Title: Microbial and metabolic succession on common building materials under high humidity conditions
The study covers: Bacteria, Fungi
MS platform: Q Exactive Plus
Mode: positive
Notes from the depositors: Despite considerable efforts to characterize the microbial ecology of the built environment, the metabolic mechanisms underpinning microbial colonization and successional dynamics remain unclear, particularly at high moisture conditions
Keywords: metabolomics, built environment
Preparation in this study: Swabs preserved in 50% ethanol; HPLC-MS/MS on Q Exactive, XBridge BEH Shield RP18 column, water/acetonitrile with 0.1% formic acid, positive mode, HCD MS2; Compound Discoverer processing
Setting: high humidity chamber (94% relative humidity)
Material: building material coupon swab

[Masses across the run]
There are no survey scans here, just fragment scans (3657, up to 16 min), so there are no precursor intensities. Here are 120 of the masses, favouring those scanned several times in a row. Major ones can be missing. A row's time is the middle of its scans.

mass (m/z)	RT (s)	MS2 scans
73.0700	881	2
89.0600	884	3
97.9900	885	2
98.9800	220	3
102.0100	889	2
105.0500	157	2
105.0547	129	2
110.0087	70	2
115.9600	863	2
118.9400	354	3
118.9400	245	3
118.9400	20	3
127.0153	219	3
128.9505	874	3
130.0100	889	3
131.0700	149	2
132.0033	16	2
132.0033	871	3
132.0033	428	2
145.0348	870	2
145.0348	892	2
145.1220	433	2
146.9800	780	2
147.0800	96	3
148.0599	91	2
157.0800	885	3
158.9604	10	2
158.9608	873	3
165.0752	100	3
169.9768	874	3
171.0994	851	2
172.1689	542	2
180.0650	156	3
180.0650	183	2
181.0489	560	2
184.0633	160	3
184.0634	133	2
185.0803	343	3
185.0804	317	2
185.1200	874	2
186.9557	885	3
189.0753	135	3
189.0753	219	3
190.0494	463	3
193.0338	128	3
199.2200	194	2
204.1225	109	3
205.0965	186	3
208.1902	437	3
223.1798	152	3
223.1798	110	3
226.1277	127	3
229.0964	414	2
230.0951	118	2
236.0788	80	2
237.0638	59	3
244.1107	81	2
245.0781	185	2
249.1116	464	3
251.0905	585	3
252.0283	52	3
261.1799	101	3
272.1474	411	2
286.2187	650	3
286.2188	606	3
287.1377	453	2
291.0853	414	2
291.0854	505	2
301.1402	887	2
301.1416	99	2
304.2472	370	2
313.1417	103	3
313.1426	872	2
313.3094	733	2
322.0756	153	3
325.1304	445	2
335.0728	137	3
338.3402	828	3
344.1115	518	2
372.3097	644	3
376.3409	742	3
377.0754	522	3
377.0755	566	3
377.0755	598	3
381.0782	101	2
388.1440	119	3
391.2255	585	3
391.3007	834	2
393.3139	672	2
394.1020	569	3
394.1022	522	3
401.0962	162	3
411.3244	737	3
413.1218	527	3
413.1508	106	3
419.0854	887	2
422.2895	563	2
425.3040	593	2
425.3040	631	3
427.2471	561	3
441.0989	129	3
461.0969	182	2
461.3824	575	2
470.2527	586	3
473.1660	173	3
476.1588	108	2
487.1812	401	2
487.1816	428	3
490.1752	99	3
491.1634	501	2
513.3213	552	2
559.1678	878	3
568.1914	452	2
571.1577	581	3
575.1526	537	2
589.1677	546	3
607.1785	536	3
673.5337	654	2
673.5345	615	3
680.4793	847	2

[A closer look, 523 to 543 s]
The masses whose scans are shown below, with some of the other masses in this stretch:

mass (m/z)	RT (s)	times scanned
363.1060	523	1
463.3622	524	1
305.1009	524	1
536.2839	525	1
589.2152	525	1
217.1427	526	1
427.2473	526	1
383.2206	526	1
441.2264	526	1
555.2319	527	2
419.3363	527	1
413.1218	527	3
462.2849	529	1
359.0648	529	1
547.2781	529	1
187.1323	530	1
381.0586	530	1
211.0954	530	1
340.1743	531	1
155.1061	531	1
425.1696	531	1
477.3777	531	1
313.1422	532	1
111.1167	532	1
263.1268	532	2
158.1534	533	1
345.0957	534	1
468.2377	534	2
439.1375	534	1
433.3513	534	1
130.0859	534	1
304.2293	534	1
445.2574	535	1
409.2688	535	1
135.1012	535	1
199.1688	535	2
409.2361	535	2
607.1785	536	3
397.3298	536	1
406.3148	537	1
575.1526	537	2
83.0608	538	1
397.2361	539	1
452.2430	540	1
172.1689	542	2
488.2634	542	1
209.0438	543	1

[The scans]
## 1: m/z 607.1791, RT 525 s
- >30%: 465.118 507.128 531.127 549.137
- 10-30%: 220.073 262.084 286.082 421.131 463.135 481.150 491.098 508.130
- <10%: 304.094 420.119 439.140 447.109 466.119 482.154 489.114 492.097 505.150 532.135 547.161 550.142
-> Ion C32H31O12+, likely [M+H]+ of C32H30O12; structure open. Likely class: Naphthopyrans.
Structure candidates for C32H30O12 [M+H]+, most likely first: bifonsecin B, COc1cc(OC)c2c(O)c3c(c(-c4c5c(c(O)c6c(OC)cc(OC)cc46)C(=O)CC(C)(O)O5)c2c1)OC(C)(O)CC3=O, p=0.07; aurasperone B, COc1cc(OC)c2c(O)c3c(c(-c4c(OC)cc5cc6c(c(O)c5c4OC)C(=O)CC(C)(O)O6)c2c1)OC(C)(O)CC3=O, p=0.06; none of these, p=0.87
Peaks: 220.073 C12H12O4+•; 262.084 C14H14O5+•; 286.082 C16H14O5+•; 447.109 C25H19O8+; 465.118 C25H21O9+; 481.150 C26H25O9+; 491.098 C26H19O10+; 505.150 C28H25O9+; 507.128 C27H23O10+; 531.127 C29H23O10+; 547.161 C30H27O10+; 549.137 C29H25O11+

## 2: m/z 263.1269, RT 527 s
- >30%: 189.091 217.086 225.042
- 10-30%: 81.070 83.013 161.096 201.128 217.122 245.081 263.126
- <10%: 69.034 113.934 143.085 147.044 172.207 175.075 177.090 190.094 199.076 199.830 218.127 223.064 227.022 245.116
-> Composition C15H19O4+; not identified further.
Peaks: 81.070 C6H9+; 83.013 C4H3O2+; 143.085 C11H11+; 147.044 C9H7O2+; 161.096 C11H13O+; 175.075 C11H11O2+; 177.090 C11H13O2+; 189.091 C12H13O2+; 199.076 C13H11O2+; 201.128 C14H17O+; 217.086 C13H13O3+; 217.122 C14H17O2+; 245.116 C15H17O3+; 263.126 C15H19O4+ (precursor)

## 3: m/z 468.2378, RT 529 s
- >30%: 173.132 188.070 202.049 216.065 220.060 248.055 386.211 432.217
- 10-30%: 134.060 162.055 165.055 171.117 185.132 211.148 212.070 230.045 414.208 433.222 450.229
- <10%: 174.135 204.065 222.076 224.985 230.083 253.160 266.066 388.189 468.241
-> Losses from the precursor: H2O to 450.229, 2 H2O to 432.217, 3 H2O to 414.208. Tentative formulas, best first: C27H34NO6+ 0.87. The first would be C27H33NO6 as [M+H]+. Under C27H34NO6+: peaks explained: 450.229 C27H32NO5+, 432.217 C27H30NO4+, 388.189 C25H26NO3+, 386.211 C26H28NO2+, 266.066 C12H12NO6+, 248.055 C12H10NO5+, 230.045 C12H8NO4+, 222.076 C11H12NO4+, 220.060 C11H10NO4+, 216.065 C12H10NO3+, 212.070 C13H10NO2+, 211.148 C16H19+, 204.065 C11H10NO3+, 202.049 C11H8NO3+, 188.070 C11H10NO2+, 185.132 C14H17+, 173.132 C13H17+, 171.117 C13H15+, 165.055 C9H9O3+, 162.055 C9H8NO2+, 134.060 C8H8NO+. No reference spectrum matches.

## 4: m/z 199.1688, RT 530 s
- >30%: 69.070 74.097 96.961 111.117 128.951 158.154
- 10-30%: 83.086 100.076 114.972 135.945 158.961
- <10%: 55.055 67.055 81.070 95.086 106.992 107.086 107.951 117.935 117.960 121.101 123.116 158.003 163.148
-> Ion C12H23O2+, likely [M+H]+ of C12H22O2; structure open. Much of the strong signal is not assigned to this ion.

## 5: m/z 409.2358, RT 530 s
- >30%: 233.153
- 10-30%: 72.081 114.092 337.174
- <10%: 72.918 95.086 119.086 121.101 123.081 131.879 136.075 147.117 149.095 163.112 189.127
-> Best ion formula, uncertain: C26H33O4+. This scan alone may not settle the call.
Peaks: 95.086 C7H11+; 119.086 C9H11+; 121.101 C9H13+; 123.081 C8H11O+; 147.117 C11H15+; 149.095 C10H13O+; 163.112 C11H15O+; 189.127 C13H17O+; 233.153 C15H21O2+

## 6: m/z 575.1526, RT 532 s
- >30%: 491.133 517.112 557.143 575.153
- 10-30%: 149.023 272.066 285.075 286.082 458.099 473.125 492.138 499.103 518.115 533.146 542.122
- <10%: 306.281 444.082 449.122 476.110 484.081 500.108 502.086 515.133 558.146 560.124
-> Ion C31H27O11+, likely [M+H]+ of C31H26O11; structure open. Likely class: Naphthopyrans.
Structure candidates for C31H26O11 [M+H]+, most likely first: COc1cc(OC)c2c(O)c3c(c(-c4c(O)cc5cc(O)c6c(=O)cc(C)oc6c5c4OC)c2c1)OC(C)(O)CC3=O, p=0.06; Aurasperone F, COc1cc(OC)c2c(O)c3c(=O)cc(C)oc3c(-c3c(O)cc4cc5c(c(O)c4c3OC)C(=O)CC(C)(O)O5)c2c1, p=0.05; none of these, p=0.89
Peaks: 149.023 C8H5O3+; 285.075 C16H13O5+; 286.082 C16H14O5+•; 458.099 C26H18O8+•; 473.125 C27H21O8+; 491.133 C27H23O9+; 499.103 C28H19O9+; 515.133 C29H23O9+; 517.112 C28H21O10+; 533.146 C29H25O10+; 542.122 C30H22O10+•; 557.143 C31H25O10+; 575.153 C31H27O11+ (precursor)

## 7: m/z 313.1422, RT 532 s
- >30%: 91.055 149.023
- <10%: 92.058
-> Benzyl butyl phthalate, CCCCOC(=O)c1ccccc1C(=O)OCc1ccccc1 or a close isomer (C19H20O4, [M+H]+). Likely class: Benzene and substituted derivatives.
Structure candidates for C19H20O4 [M+H]+, most likely first: Benzyl butyl phthalate, CCCCOC(=O)c1ccccc1C(=O)OCc1ccccc1, p=0.49; none of these, p=0.51
Peaks: 91.055 C7H7+; 149.023 C8H5O3+

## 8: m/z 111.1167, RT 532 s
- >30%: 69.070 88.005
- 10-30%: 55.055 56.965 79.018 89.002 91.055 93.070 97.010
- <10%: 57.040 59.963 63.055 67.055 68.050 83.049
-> Composition C8H15+; not identified further.

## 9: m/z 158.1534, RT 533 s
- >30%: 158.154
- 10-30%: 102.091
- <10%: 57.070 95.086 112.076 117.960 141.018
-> Ion C9H20NO+, likely [M+H]+ of C9H19NO; structure open.
Peaks: 57.070 C4H9+; 95.086 C7H11+; 102.091 C5H12NO+; 158.154 C9H20NO+ (precursor)

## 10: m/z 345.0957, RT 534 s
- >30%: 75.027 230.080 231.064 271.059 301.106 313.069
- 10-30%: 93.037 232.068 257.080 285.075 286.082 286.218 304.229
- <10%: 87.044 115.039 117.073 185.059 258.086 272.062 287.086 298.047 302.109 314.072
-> Likely Trypacidin, COC(=O)C1=CC(=O)C=C(OC)C12Oc1cc(C)cc(OC)c1C2=O (C18H16O7, [M+H]+). Likely class: Benzofurans.
Structure candidates for C18H16O7 [M+H]+, most likely first: Trypacidin, COC(=O)C1=CC(=O)C=C(OC)C12Oc1cc(C)cc(OC)c1C2=O, p=0.81; none of these, p=0.19
Peaks: 231.064 C13H11O4+; 257.080 C15H13O4+; 271.059 C15H11O5+; 285.075 C16H13O5+ (piece *C1=CC(=O)C=C(OC)C12Oc1cc(C)cc(OC)c1C2=O); 286.082 C16H14O5+•; 301.106 C17H17O5+; 313.069 C17H13O6+

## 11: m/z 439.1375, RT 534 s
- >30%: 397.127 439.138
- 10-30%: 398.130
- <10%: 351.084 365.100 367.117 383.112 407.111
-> [M+H]+ of C24H22O8; a weak lead is COc1cc2oc(=O)cc(OC)c2c(C)c1-c1c(OC)cc(C)c2c(OC)cc(=O)oc12 or something close to it. Likely class: Coumarins and derivatives.
Peaks: 383.112 C21H19O7+; 397.127 C22H21O7+; 407.111 C23H19O7+; 439.138 C24H23O8+ (precursor)

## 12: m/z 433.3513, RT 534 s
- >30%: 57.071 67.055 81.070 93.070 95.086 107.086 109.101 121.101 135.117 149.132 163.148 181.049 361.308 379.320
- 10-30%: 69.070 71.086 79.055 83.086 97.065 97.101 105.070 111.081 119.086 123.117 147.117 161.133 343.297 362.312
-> Ion C24H49O6+, likely [M+H]+ of C24H48O6; structure open.
Structure candidates for C24H48O6 [M+H]+, most likely first: CCCCCCCC(O)C(O)CCC(O)C(O)CCCCCCCCCCC(=O)O (in silico), p=0.06; Tetrasclerol F, CCCCCCCCCC(O)C(O)CCC(O)C(O)CCCCCCCCC(=O)O, p=0.04; none of these, p=0.90
Peaks: 57.071 C4H9+; 67.055 C5H7+; 69.070 C5H9+; 71.086 C5H11+; 79.055 C6H7+; 81.070 C6H9+; 83.086 C6H11+; 93.070 C7H9+; 95.086 C7H11+; 97.065 C6H9O+; 97.101 C7H13+; 105.070 C8H9+; 107.086 C8H11+; 109.101 C8H13+; 111.081 C7H11O+; 119.086 C9H11+; 121.101 C9H13+; 123.117 C9H15+; 135.117 C10H15+; 147.117 C11H15+; 149.132 C11H17+; 161.133 C12H17+; 163.148 C12H19+; 361.308 C24H41O2+; 379.320 C24H43O3+

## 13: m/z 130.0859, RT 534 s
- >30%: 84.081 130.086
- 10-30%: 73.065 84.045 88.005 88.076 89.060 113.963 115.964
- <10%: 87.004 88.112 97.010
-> Ion C6H12NO2+, likely [M+H]+ of C6H11NO2; structure open. Likely class: Carboxylic acids and derivatives.
Structure candidates for C6H11NO2 [M+H]+, most likely first: Pipecolic acid, O=C(O)C1CCCCN1, p=0.19; cycloleucine, NC1(C(=O)O)CCCC1, p=0.07; N-Methyl-L-proline, CN1CCCC1C(=O)O, p=0.04; 2-iminohexanoic acid, CCCCC(=N)C(=O)O, p=0.04; none of these, p=0.66
Peaks: 73.065 C4H9O+; 84.045 C4H6NO+; 84.081 C5H10N+; 88.076 C4H10NO+; 89.060 C4H9O2+; 130.086 C6H12NO2+ (precursor)

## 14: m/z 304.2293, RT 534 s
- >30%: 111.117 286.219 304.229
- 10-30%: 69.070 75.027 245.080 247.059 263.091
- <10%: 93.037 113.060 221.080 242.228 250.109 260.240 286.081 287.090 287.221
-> Losses from the precursor: H2O to 286.219. Low-mass fragments fit 111.117 C8H15+, 69.070 C5H9+. Formula: undetermined. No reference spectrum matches.

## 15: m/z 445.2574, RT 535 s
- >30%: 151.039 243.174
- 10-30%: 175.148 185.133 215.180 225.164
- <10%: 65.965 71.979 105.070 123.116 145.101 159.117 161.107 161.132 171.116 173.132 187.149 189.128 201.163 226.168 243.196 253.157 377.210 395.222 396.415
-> Best ion formula, uncertain: C26H37O6+. The call may need more than this one scan.
Peaks: 105.070 C8H9+; 123.116 C9H15+; 145.101 C11H13+; 151.039 C8H7O3+; 159.117 C12H15+; 161.132 C12H17+; 171.116 C13H15+; 173.132 C13H17+; 175.148 C13H19+; 185.133 C14H17+; 187.149 C14H19+; 201.163 C15H21+; 215.180 C16H23+; 225.164 C17H21+; 243.174 C17H23O+; 243.196 C14H27O3+; 253.157 C18H21O+; 377.210 C25H29O3+; 395.222 C25H31O4+

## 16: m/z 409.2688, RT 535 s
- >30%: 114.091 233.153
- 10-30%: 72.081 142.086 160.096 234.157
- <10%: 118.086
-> Ion C22H37N2O5+, likely [M+NH4]+ of C22H33NO5; structure open.
Structure candidates for C22H33NO5 [M+NH4]+, most likely first: Purpuride, CC(=O)NC(C(=O)OC1CCC(C)(C)C2CCC3=C(COC3=O)C12C)C(C)C, p=0.24; none of these, p=0.76
Peaks: 72.081 C4H10N+; 114.091 C6H12NO+; 118.086 C5H12NO2+; 142.086 C7H12NO2+; 160.096 C7H14NO3+; 233.153 C15H21O2+

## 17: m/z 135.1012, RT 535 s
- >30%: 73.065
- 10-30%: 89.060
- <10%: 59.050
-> Likely 2-(2-Ethoxyethoxy)ethanol, CCOCCOCCO (C6H14O3, [M+H]+).
Structure candidates for C6H14O3 [M+H]+, most likely first: 2-(2-Ethoxyethoxy)ethanol, CCOCCOCCO, p=0.80; none of these, p=0.20
Peaks: 59.050 C3H7O+; 73.065 C4H9O+ (piece *CCOCC); 89.060 C4H9O2+

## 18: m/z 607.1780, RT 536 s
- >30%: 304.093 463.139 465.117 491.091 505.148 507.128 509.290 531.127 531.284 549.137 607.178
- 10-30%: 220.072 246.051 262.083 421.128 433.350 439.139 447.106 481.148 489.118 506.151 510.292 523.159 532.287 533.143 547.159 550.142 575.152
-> Composition C32H31O12+; not identified further. Likely class: Naphthopyrans.
Peaks: 220.072 C12H12O4+•; 246.051 C13H10O5+•; 262.083 C14H14O5+•; 304.093 C16H16O6+•; 421.128 C24H21O7+; 439.139 C24H23O8+; 447.106 C25H19O8+; 463.139 C26H23O8+; 465.117 C25H21O9+; 481.148 C26H25O9+; 489.118 C27H21O9+; 505.148 C28H25O9+; 507.128 C27H23O10+; 523.159 C28H27O10+; 531.127 C29H23O10+; 533.143 C29H25O10+; 547.159 C30H27O10+; 549.137 C29H25O11+; 575.152 C31H27O11+; 607.178 C32H31O12+ (precursor)

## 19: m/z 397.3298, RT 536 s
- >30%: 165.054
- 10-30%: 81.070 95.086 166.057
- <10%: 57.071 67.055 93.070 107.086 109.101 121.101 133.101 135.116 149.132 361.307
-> Composition C24H45O4+; not identified further.

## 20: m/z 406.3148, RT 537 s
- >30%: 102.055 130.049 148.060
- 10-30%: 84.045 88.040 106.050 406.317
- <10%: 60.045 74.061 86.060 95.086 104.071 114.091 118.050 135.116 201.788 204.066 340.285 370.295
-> Ion C21H44NO6+, likely [M+H]+ of C21H43NO6; structure open.
Peaks: 60.045 C2H6NO+; 74.061 C3H8NO+; 84.045 C4H6NO+; 86.060 C4H8NO+; 88.040 C3H6NO2+; 95.086 C7H11+; 102.055 C4H8NO2+; 104.071 C4H10NO2+; 106.050 C3H8NO3+; 114.091 C6H12NO+; 118.050 C4H8NO3+; 130.049 C5H8NO3+; 135.116 C10H15+; 148.060 C5H10NO4+; 340.285 C20H38NO3+; 370.295 C21H40NO4+; 406.317 C21H44NO6+ (precursor)

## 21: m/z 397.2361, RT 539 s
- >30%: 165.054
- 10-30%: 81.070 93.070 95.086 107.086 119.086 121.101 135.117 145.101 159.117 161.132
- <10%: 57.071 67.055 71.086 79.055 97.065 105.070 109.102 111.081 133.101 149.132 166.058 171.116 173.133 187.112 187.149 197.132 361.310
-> Best ion formula, uncertain: C25H33O4+.
Peaks: 67.055 C5H7+; 79.055 C6H7+; 81.070 C6H9+; 93.070 C7H9+; 95.086 C7H11+; 97.065 C6H9O+; 107.086 C8H11+; 111.081 C7H11O+; 119.086 C9H11+; 121.101 C9H13+; 133.101 C10H13+; 135.117 C10H15+; 145.101 C11H13+; 159.117 C12H15+; 161.132 C12H17+; 165.054 C9H9O3+; 173.133 C13H17+; 187.149 C14H19+; 197.132 C15H17+

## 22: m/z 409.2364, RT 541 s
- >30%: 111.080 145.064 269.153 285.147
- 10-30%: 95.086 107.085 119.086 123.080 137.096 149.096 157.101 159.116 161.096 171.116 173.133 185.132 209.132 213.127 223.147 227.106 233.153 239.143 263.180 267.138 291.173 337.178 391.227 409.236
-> Best ion formula, uncertain: C26H33O4+.
Peaks: 95.086 C7H11+; 107.085 C8H11+; 111.080 C7H11O+; 119.086 C9H11+; 123.080 C8H11O+; 137.096 C9H13O+; 145.064 C10H9O+; 149.096 C10H13O+; 157.101 C12H13+; 159.116 C12H15+; 161.096 C11H13O+; 171.116 C13H15+; 173.133 C13H17+; 185.132 C14H17+; 209.132 C16H17+; 213.127 C15H17O+; 223.147 C17H19+; 227.106 C15H15O2+; 233.153 C15H21O2+; 239.143 C17H19O+; 263.180 C20H23+; 267.138 C18H19O2+; 269.153 C18H21O2+; 285.147 C18H21O3+; 291.173 C21H23O+; 337.178 C22H25O3+; 391.227 C26H31O3+; 409.236 C26H33O4+ (precursor)

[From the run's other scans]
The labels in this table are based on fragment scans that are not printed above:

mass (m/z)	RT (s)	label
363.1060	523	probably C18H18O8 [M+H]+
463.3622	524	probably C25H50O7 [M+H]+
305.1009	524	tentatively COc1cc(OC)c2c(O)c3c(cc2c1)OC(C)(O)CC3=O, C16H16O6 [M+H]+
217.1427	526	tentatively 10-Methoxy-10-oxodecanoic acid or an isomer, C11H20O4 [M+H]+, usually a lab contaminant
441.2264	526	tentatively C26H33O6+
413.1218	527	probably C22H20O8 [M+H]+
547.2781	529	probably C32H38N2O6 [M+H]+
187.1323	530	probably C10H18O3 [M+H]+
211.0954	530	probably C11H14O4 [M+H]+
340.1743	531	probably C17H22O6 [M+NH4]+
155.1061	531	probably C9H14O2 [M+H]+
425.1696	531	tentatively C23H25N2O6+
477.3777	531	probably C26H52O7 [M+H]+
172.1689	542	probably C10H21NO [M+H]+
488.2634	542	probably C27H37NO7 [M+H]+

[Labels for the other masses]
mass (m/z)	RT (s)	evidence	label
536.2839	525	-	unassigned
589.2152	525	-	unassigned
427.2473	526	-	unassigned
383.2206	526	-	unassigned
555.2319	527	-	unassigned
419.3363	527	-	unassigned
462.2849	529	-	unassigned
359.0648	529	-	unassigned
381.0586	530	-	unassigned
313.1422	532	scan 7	Benzyl butyl phthalate or an isomer, C19H20O4 [M+H]+, usually a lab contaminant
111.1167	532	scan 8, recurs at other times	probably C8H15+ (perhaps background, or a peak's tail)
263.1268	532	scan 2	C15H19O4+
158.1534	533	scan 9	probably C9H19NO [M+H]+
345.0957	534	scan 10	likely Trypacidin, C18H16O7 [M+H]+
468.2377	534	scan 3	unassigned
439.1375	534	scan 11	tentatively COc1cc2oc(=O)cc(OC)c2c(C)c1-c1c(OC)cc(C)c2c(OC)cc(=O)oc12 or an isomer, C24H22O8 [M+H]+
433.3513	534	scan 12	probably C24H48O6 [M+H]+
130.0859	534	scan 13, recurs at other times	probably C6H11NO2 [M+H]+ (perhaps background, or a peak's tail)
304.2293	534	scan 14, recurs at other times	unassigned (perhaps background, or a peak's tail)
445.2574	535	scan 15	tentatively C26H37O6+
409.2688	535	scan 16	probably C22H33NO5 [M+NH4]+
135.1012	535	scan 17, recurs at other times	likely 2-(2-Ethoxyethoxy)ethanol, C6H14O3 [M+H]+, usually a lab contaminant (perhaps background, or a peak's tail)
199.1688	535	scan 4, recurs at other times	probably C12H22O2 [M+H]+ (the spectrum may be mixed) (perhaps background, or a peak's tail)
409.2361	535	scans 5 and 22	tentatively C26H33O4+
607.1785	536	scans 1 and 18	probably C32H30O12 [M+H]+
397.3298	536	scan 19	probably C24H45O4+
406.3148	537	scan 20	probably C21H43NO6 [M+H]+
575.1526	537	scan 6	probably C31H26O11 [M+H]+
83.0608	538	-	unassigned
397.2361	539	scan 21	tentatively C25H33O4+
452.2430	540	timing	probably [M+H-2H2O]+ of the molecule that gives 488.2634 (C27H37NO7)
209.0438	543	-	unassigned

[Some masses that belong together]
- At 542 s, 2 masses probably come from one molecule, C27H37NO7: 488.2634 [M+H]+ and 452.2430 [M+H-2H2O]+.